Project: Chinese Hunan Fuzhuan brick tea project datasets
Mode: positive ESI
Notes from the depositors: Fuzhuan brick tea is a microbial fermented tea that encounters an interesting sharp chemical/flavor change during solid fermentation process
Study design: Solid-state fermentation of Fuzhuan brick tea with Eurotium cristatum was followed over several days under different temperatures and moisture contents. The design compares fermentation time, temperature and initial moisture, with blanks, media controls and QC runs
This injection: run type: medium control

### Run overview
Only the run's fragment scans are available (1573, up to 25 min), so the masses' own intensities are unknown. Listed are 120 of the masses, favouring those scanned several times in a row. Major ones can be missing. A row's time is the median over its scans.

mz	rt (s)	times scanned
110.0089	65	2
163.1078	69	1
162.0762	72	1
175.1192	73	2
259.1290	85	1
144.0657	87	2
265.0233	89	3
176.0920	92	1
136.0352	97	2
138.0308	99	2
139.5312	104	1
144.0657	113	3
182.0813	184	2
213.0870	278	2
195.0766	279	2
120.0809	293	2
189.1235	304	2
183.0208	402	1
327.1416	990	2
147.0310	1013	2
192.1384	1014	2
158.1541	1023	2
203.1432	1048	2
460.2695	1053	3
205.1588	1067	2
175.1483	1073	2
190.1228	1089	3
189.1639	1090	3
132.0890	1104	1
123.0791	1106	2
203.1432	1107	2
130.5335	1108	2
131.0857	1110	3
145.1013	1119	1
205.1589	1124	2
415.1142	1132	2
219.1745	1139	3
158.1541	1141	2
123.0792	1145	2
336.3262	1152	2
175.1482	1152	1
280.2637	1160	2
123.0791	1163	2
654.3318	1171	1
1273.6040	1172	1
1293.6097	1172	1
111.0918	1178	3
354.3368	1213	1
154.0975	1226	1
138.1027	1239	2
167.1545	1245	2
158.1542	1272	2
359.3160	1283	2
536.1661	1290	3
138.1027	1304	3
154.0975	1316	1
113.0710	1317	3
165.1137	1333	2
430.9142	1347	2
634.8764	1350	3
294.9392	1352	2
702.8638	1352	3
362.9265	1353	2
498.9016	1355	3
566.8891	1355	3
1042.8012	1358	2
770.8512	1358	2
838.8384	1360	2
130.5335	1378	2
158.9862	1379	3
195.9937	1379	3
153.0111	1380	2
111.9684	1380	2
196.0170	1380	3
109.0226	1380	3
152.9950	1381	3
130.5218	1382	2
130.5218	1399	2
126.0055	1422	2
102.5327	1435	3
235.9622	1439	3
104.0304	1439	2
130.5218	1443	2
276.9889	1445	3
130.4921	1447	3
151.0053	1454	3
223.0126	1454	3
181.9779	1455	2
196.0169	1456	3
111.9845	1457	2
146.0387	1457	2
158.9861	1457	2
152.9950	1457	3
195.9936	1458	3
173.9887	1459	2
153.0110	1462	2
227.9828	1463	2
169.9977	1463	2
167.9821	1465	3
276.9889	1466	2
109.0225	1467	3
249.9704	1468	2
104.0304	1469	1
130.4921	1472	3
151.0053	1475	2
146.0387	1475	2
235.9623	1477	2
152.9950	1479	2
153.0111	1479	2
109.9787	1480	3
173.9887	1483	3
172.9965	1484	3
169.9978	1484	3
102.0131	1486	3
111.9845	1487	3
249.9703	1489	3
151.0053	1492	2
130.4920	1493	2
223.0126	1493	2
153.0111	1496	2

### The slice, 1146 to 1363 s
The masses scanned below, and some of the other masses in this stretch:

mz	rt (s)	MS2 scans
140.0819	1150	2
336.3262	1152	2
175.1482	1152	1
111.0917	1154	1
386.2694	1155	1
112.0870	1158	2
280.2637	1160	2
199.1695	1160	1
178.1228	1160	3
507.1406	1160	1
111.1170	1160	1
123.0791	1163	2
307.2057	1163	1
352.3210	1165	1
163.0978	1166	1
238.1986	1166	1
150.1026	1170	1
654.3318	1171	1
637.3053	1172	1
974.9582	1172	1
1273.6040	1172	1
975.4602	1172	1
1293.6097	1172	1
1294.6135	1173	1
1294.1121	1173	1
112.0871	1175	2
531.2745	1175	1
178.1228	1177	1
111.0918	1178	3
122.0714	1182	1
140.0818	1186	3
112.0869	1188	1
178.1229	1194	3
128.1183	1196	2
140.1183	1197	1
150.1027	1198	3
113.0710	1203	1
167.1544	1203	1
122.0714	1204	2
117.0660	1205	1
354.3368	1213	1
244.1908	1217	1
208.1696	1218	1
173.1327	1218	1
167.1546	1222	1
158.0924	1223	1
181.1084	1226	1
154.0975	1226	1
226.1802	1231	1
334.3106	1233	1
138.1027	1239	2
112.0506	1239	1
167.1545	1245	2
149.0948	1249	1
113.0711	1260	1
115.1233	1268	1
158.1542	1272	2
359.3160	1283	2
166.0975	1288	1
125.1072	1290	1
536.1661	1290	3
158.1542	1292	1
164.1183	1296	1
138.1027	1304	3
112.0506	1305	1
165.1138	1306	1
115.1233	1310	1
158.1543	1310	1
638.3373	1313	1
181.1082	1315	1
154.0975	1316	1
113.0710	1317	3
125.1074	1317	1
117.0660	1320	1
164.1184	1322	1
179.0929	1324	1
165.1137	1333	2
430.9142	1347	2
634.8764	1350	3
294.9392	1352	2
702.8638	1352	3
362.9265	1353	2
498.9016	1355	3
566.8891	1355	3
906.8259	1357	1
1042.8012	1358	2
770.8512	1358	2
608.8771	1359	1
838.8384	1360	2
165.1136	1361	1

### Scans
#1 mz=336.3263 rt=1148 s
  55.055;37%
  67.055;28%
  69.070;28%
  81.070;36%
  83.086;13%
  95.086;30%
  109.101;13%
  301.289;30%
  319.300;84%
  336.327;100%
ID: Ion formula C22H42NO+; adduct and structure open.

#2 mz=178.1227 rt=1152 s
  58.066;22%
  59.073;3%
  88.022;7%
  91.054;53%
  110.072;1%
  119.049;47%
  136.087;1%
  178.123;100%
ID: Ion formula C11H16NO+; adduct and structure open.
Ranked candidates for C11H16NO [M]+:
  trimethyl(phenacyl)azanium, C[N+](C)(C)CC(=O)c1ccccc1 0.45
  (4-formylphenyl)methyl-trimethylazanium, C[N+](C)(C)Cc1ccc(C=O)cc1 0.07
  trimethyl-(2-oxo-1-phenylethyl)azanium, C[N+](C)(C)C(C=O)c1ccccc1 0.04
  something else 0.44

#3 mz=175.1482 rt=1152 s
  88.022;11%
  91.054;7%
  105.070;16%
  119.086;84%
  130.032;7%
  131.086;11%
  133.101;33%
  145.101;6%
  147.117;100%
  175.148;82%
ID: Peaks explained: 147.117 C11H15+, 119.086 C9H11+. Ion formula C13H19+; adduct and structure open.

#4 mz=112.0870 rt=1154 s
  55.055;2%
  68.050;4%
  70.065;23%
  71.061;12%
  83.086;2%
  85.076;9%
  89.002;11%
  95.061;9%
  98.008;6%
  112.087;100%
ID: Ion formula C5H10N3+; adduct and structure open. Likely class: Azoles.

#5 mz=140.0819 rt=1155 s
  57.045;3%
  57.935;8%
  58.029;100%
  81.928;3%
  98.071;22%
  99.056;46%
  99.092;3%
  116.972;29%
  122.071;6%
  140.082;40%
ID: Peaks explained: 99.056 C4H7N2O+, 58.029 C2H4NO+. Ion formula C6H10N3O+; adduct and structure open.

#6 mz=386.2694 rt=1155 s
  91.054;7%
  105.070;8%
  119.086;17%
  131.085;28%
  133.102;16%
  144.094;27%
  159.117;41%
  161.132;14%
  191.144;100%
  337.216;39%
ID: Peaks explained: 191.144 C13H19O+, 159.117 C12H15+, 131.085 C10H11+. C24H36NO3+; most likely C24H32O3 as [M+NH4]+. No structure assigned.

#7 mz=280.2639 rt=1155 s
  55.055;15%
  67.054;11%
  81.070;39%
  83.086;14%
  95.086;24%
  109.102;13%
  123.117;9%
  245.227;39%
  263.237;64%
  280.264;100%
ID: Fragment formulas: 263.237 C18H31O+, 245.227 C18H29+, 81.070 C6H9+. Ion formula C18H34NO+; adduct and structure open. Likely class: Fatty Acyls.

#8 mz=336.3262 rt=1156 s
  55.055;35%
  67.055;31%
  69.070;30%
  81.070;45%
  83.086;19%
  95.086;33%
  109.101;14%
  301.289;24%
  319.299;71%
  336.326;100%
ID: Fragments: 319.299 C22H39O+, 95.086 C7H11+, 81.070 C6H9+, 55.055 C4H7+. Ion formula C22H42NO+; adduct and structure open.

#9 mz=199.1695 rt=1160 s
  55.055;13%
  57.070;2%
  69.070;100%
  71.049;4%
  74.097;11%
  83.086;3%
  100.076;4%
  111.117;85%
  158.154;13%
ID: Fragment formulas: 111.117 C8H15+, 71.049 C4H7O+, 69.070 C5H9+, 55.055 C4H7+. Ion formula C12H23O2+; adduct and structure open.
Ranked candidates for C12H24O3 [M+H-H2O]+:
  CC(C)C(=O)OCC(C)(C)C(O)C(C)C 0.16
  something else 0.84

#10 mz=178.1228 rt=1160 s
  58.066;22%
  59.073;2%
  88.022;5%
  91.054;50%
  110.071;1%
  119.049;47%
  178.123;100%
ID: Fragment formulas: 119.049 C8H7O+, 91.054 C7H7+. Ion formula C11H16NO+; adduct and structure open.
Ranked candidates for C11H16NO [M]+:
  trimethyl(phenacyl)azanium, C[N+](C)(C)CC(=O)c1ccccc1 0.45
  (4-formylphenyl)methyl-trimethylazanium, C[N+](C)(C)Cc1ccc(C=O)cc1 0.07
  trimethyl-(2-oxo-1-phenylethyl)azanium, C[N+](C)(C)C(C=O)c1ccccc1 0.04
  something else 0.44

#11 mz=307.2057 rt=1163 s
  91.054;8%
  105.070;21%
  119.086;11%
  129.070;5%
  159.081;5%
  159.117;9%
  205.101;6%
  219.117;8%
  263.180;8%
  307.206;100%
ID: Ion formula C22H27O+; adduct and structure open.

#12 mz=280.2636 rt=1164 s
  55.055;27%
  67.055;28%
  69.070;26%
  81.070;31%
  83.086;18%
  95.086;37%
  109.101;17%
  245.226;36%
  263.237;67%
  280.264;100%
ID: Ion formula C18H34NO+; adduct and structure open. Likely class: Fatty Acyls.

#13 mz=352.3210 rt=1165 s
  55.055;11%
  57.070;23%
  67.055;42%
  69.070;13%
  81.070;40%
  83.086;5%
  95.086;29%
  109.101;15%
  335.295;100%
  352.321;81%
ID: Ion formula C22H42NO2+; adduct and structure open.

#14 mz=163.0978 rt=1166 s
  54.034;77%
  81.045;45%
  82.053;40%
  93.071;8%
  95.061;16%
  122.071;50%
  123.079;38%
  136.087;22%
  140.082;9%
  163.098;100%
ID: Ion formula C8H11N4+; adduct and structure open.

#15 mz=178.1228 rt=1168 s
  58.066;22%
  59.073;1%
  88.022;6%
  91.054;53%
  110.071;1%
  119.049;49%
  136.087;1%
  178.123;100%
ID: Ion formula C11H16NO+; adduct and structure open.
Ranked candidates for C11H16NO [M]+:
  trimethyl(phenacyl)azanium, C[N+](C)(C)CC(=O)c1ccccc1 0.45
  (4-formylphenyl)methyl-trimethylazanium, C[N+](C)(C)Cc1ccc(C=O)cc1 0.07
  trimethyl-(2-oxo-1-phenylethyl)azanium, C[N+](C)(C)C(C=O)c1ccccc1 0.04
  something else 0.44

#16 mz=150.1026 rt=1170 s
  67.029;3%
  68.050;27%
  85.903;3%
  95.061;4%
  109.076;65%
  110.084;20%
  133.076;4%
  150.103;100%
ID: Ion formula C8H12N3+; adduct and structure open.

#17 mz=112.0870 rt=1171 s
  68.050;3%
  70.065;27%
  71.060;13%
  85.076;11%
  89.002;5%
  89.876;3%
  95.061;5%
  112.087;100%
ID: Ion formula C5H10N3+; adduct and structure open. Likely class: Azoles.

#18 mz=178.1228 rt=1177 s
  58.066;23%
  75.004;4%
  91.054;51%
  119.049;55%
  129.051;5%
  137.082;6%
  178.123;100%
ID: Ion formula C11H16NO+; adduct and structure open.
Ranked candidates for C11H16NO [M]+:
  (3-formylphenyl)methyl-trimethylazanium, C[N+](C)(C)Cc1cccc(C=O)c1 0.17
  (2-formylphenyl)methyl-trimethylazanium, C[N+](C)(C)Cc1ccccc1C=O 0.17
  trimethyl(phenacyl)azanium, C[N+](C)(C)CC(=O)c1ccccc1 0.16
  (4-formylphenyl)methyl-trimethylazanium, C[N+](C)(C)Cc1ccc(C=O)cc1 0.04
  something else 0.46

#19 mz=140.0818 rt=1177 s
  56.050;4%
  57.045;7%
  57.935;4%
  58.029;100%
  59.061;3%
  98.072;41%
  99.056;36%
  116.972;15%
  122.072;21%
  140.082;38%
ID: Ion formula C6H10N3O+; adduct and structure open.

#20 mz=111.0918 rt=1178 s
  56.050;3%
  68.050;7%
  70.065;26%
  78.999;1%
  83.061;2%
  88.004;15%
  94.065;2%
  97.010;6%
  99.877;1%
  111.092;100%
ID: Ion formula C6H11N2+; adduct and structure open.

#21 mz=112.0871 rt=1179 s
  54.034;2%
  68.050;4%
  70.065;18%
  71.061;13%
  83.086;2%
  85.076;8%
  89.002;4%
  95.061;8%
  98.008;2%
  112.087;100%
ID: Ion formula C5H10N3+; adduct and structure open.

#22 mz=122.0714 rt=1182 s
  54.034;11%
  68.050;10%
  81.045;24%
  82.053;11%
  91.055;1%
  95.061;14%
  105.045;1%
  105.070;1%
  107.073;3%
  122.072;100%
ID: Fragments: 95.061 C5H7N2+, 81.045 C4H5N2+, 54.034 C3H4N+. Ion formula C6H8N3+; adduct and structure open.

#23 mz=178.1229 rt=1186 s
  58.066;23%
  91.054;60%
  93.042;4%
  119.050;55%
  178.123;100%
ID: Assigned product ions: 119.050 C8H7O+, 91.054 C7H7+, 58.066 C3H8N+. Ion formula C11H16NO+; adduct and structure open.
Ranked candidates for C11H16NO [M]+:
  (3-formylphenyl)methyl-trimethylazanium, C[N+](C)(C)Cc1cccc(C=O)c1 0.18
  (2-formylphenyl)methyl-trimethylazanium, C[N+](C)(C)Cc1ccccc1C=O 0.18
  trimethyl(phenacyl)azanium, C[N+](C)(C)CC(=O)c1ccccc1 0.16
  (4-formylphenyl)methyl-trimethylazanium, C[N+](C)(C)Cc1ccc(C=O)cc1 0.04
  something else 0.44

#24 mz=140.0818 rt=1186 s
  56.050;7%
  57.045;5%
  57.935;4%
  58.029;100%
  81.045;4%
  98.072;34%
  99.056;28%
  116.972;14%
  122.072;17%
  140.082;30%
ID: Assigned ions: 122.072 C6H8N3+, 99.056 C4H7N2O+, 98.072 C4H8N3+, 58.029 C2H4NO+. C6H10N3O+; most likely C6H9N3O as [M+H]+. No structure assigned.

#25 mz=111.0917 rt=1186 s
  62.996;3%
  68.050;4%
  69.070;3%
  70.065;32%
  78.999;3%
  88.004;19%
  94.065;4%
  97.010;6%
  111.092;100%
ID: Ion formula C6H11N2+; adduct and structure open.

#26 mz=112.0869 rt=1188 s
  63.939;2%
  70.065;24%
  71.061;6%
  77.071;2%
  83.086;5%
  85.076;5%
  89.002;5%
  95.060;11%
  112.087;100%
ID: Ion formula C5H10N3+; adduct and structure open. Likely class: Azoles.

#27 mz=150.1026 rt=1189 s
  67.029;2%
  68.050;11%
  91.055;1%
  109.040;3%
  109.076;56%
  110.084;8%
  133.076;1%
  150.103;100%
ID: Ion formula C8H12N3+; adduct and structure open.

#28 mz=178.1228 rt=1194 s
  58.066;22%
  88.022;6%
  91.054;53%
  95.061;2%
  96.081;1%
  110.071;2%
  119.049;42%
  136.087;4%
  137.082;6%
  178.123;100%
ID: Ion formula C11H16NO+; adduct and structure open.
Ranked candidates for C11H16NO [M]+:
  trimethyl(phenacyl)azanium, C[N+](C)(C)CC(=O)c1ccccc1 0.45
  (4-formylphenyl)methyl-trimethylazanium, C[N+](C)(C)Cc1ccc(C=O)cc1 0.07
  trimethyl-(2-oxo-1-phenylethyl)azanium, C[N+](C)(C)C(C=O)c1ccccc1 0.04
  something else 0.44

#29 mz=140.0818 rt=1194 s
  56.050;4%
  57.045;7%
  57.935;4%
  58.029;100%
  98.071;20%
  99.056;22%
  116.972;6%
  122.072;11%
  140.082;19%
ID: Ion formula C6H10N3O+; adduct and structure open.

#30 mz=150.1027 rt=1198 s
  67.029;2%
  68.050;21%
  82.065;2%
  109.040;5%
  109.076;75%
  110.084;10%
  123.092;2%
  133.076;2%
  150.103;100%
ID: Ion formula C8H12N3+; adduct and structure open.

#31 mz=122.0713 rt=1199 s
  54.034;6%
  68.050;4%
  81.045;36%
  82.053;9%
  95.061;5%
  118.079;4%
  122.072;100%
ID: Fragment formulas: 95.061 C5H7N2+, 81.045 C4H5N2+, 68.050 C4H6N+, 54.034 C3H4N+. Ion formula C6H8N3+; adduct and structure open.

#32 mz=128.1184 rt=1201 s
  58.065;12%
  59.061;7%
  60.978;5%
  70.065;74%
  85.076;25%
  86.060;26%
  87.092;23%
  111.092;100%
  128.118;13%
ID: C6H14N3+; most likely C6H13N3 as [M+H]+. No structure assigned.
Ranked candidates for C6H13N3 [M+H]+:
  2-(2-methyl-4,5-dihydroimidazol-1-yl)ethanamine, CC1=NCCN1CCN 0.23
  (2-methyl-1,4,5,6-tetrahydropyrimidin-6-yl)methanamine, CC1=NCCC(CN)N1 0.06
  2,6-dimethyl-1,4,5,6-tetrahydropyrimidin-4-amine, CC1=NC(N)CC(C)N1 0.04
  something else 0.67

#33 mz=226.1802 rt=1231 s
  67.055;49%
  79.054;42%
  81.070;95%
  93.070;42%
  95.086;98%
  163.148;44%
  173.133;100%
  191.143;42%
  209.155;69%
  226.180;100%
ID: Assigned product ions: 173.133 C13H17+, 95.086 C7H11+. Ion formula C13H24NO2+; adduct and structure open.

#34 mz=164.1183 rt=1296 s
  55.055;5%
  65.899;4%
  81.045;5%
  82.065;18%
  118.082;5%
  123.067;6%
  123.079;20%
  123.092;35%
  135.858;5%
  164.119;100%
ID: Ion formula C9H14N3+; adduct and structure open.

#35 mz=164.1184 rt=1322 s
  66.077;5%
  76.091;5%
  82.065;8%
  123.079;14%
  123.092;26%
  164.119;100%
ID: Fragment formulas: 123.092 C7H11N2+, 82.065 C5H8N+. Ion formula C9H14N3+; adduct and structure open.

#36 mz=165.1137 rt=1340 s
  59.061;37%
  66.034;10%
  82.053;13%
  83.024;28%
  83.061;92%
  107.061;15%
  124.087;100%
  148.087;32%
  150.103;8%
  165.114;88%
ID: Ion formula C8H13N4+; adduct and structure open.

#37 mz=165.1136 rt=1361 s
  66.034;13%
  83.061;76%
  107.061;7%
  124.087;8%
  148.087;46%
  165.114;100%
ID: Peaks explained: 148.087 C8H10N3+, 83.061 C4H7N2+, 66.034 C4H4N+. Ion formula C8H13N4+; adduct and structure open.

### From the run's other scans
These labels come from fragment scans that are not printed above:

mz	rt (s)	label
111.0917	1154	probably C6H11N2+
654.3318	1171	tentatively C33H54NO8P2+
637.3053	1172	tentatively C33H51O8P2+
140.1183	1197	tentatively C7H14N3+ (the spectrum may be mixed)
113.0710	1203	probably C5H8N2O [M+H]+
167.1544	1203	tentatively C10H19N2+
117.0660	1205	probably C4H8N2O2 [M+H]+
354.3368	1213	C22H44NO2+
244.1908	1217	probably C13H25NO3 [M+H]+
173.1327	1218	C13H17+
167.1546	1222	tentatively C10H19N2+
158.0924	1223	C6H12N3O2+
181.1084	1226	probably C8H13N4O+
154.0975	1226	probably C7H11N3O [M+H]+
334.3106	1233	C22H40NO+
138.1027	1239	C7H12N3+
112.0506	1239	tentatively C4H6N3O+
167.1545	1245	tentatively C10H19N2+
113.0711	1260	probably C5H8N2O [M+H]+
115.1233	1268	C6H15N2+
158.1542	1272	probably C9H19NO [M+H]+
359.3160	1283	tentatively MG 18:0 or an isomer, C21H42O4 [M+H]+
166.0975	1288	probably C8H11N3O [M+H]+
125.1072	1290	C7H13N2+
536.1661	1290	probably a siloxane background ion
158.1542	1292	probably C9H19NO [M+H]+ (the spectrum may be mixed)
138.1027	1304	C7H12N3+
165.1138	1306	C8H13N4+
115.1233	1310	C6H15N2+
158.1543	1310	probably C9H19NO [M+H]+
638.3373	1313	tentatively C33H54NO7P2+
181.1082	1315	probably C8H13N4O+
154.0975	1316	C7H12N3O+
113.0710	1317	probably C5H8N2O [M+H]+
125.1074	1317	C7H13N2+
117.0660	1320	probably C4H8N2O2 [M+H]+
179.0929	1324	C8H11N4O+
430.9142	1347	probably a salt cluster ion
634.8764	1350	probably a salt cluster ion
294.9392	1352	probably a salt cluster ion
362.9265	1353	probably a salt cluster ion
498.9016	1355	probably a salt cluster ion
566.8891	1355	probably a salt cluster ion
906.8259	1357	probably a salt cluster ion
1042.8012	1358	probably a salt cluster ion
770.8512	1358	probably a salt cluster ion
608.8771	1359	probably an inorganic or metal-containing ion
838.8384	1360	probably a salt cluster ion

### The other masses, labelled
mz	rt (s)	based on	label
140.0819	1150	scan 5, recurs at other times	C6H10N3O+ (perhaps background, or a peak's tail)
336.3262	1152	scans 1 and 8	C22H42NO+
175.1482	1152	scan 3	C13H19+
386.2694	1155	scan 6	probably C24H32O3 [M+NH4]+
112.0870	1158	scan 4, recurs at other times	C5H10N3+ (perhaps background, or a peak's tail)
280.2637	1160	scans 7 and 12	C18H34NO+
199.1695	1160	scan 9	C12H23O2+
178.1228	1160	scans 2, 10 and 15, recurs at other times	C11H16NO+ (perhaps background, or a peak's tail)
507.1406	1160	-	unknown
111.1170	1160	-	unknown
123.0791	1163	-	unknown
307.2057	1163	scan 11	C22H27O+
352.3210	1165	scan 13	C22H42NO2+
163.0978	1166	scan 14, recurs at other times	C8H11N4+ (perhaps background, or a peak's tail)
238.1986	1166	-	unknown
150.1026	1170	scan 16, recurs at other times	C8H12N3+ (perhaps background, or a peak's tail)
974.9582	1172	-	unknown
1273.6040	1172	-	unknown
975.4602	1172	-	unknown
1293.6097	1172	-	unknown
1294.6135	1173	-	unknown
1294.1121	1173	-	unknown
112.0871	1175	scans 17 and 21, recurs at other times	C5H10N3+ (perhaps background, or a peak's tail)
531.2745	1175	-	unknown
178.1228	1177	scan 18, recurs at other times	C11H16NO+ (perhaps background, or a peak's tail)
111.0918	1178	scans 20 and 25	C6H11N2+
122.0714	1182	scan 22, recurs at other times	C6H8N3+ (perhaps background, or a peak's tail)
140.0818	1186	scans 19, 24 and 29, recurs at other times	probably C6H9N3O [M+H]+ (perhaps background, or a peak's tail)
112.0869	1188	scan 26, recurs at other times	C5H10N3+ (perhaps background, or a peak's tail)
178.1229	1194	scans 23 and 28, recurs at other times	C11H16NO+ (perhaps background, or a peak's tail)
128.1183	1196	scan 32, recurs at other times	probably C6H13N3 [M+H]+ (perhaps background, or a peak's tail)
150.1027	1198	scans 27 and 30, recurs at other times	C8H12N3+ (perhaps background, or a peak's tail)
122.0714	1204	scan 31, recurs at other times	C6H8N3+ (perhaps background, or a peak's tail)
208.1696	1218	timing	probably [M+H-2H2O]+ of the molecule that gives 244.1908 (C13H25NO3)
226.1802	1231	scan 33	C13H24NO2+
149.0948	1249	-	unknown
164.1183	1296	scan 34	C9H14N3+
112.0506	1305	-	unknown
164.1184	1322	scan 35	C9H14N3+
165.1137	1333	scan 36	C8H13N4+
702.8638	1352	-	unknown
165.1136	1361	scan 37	C8H13N4+

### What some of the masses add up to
- At 1217 s, 2 masses probably come from one molecule, C13H25NO3: 244.1908 [M+H]+ and 208.1696 [M+H-2H2O]+.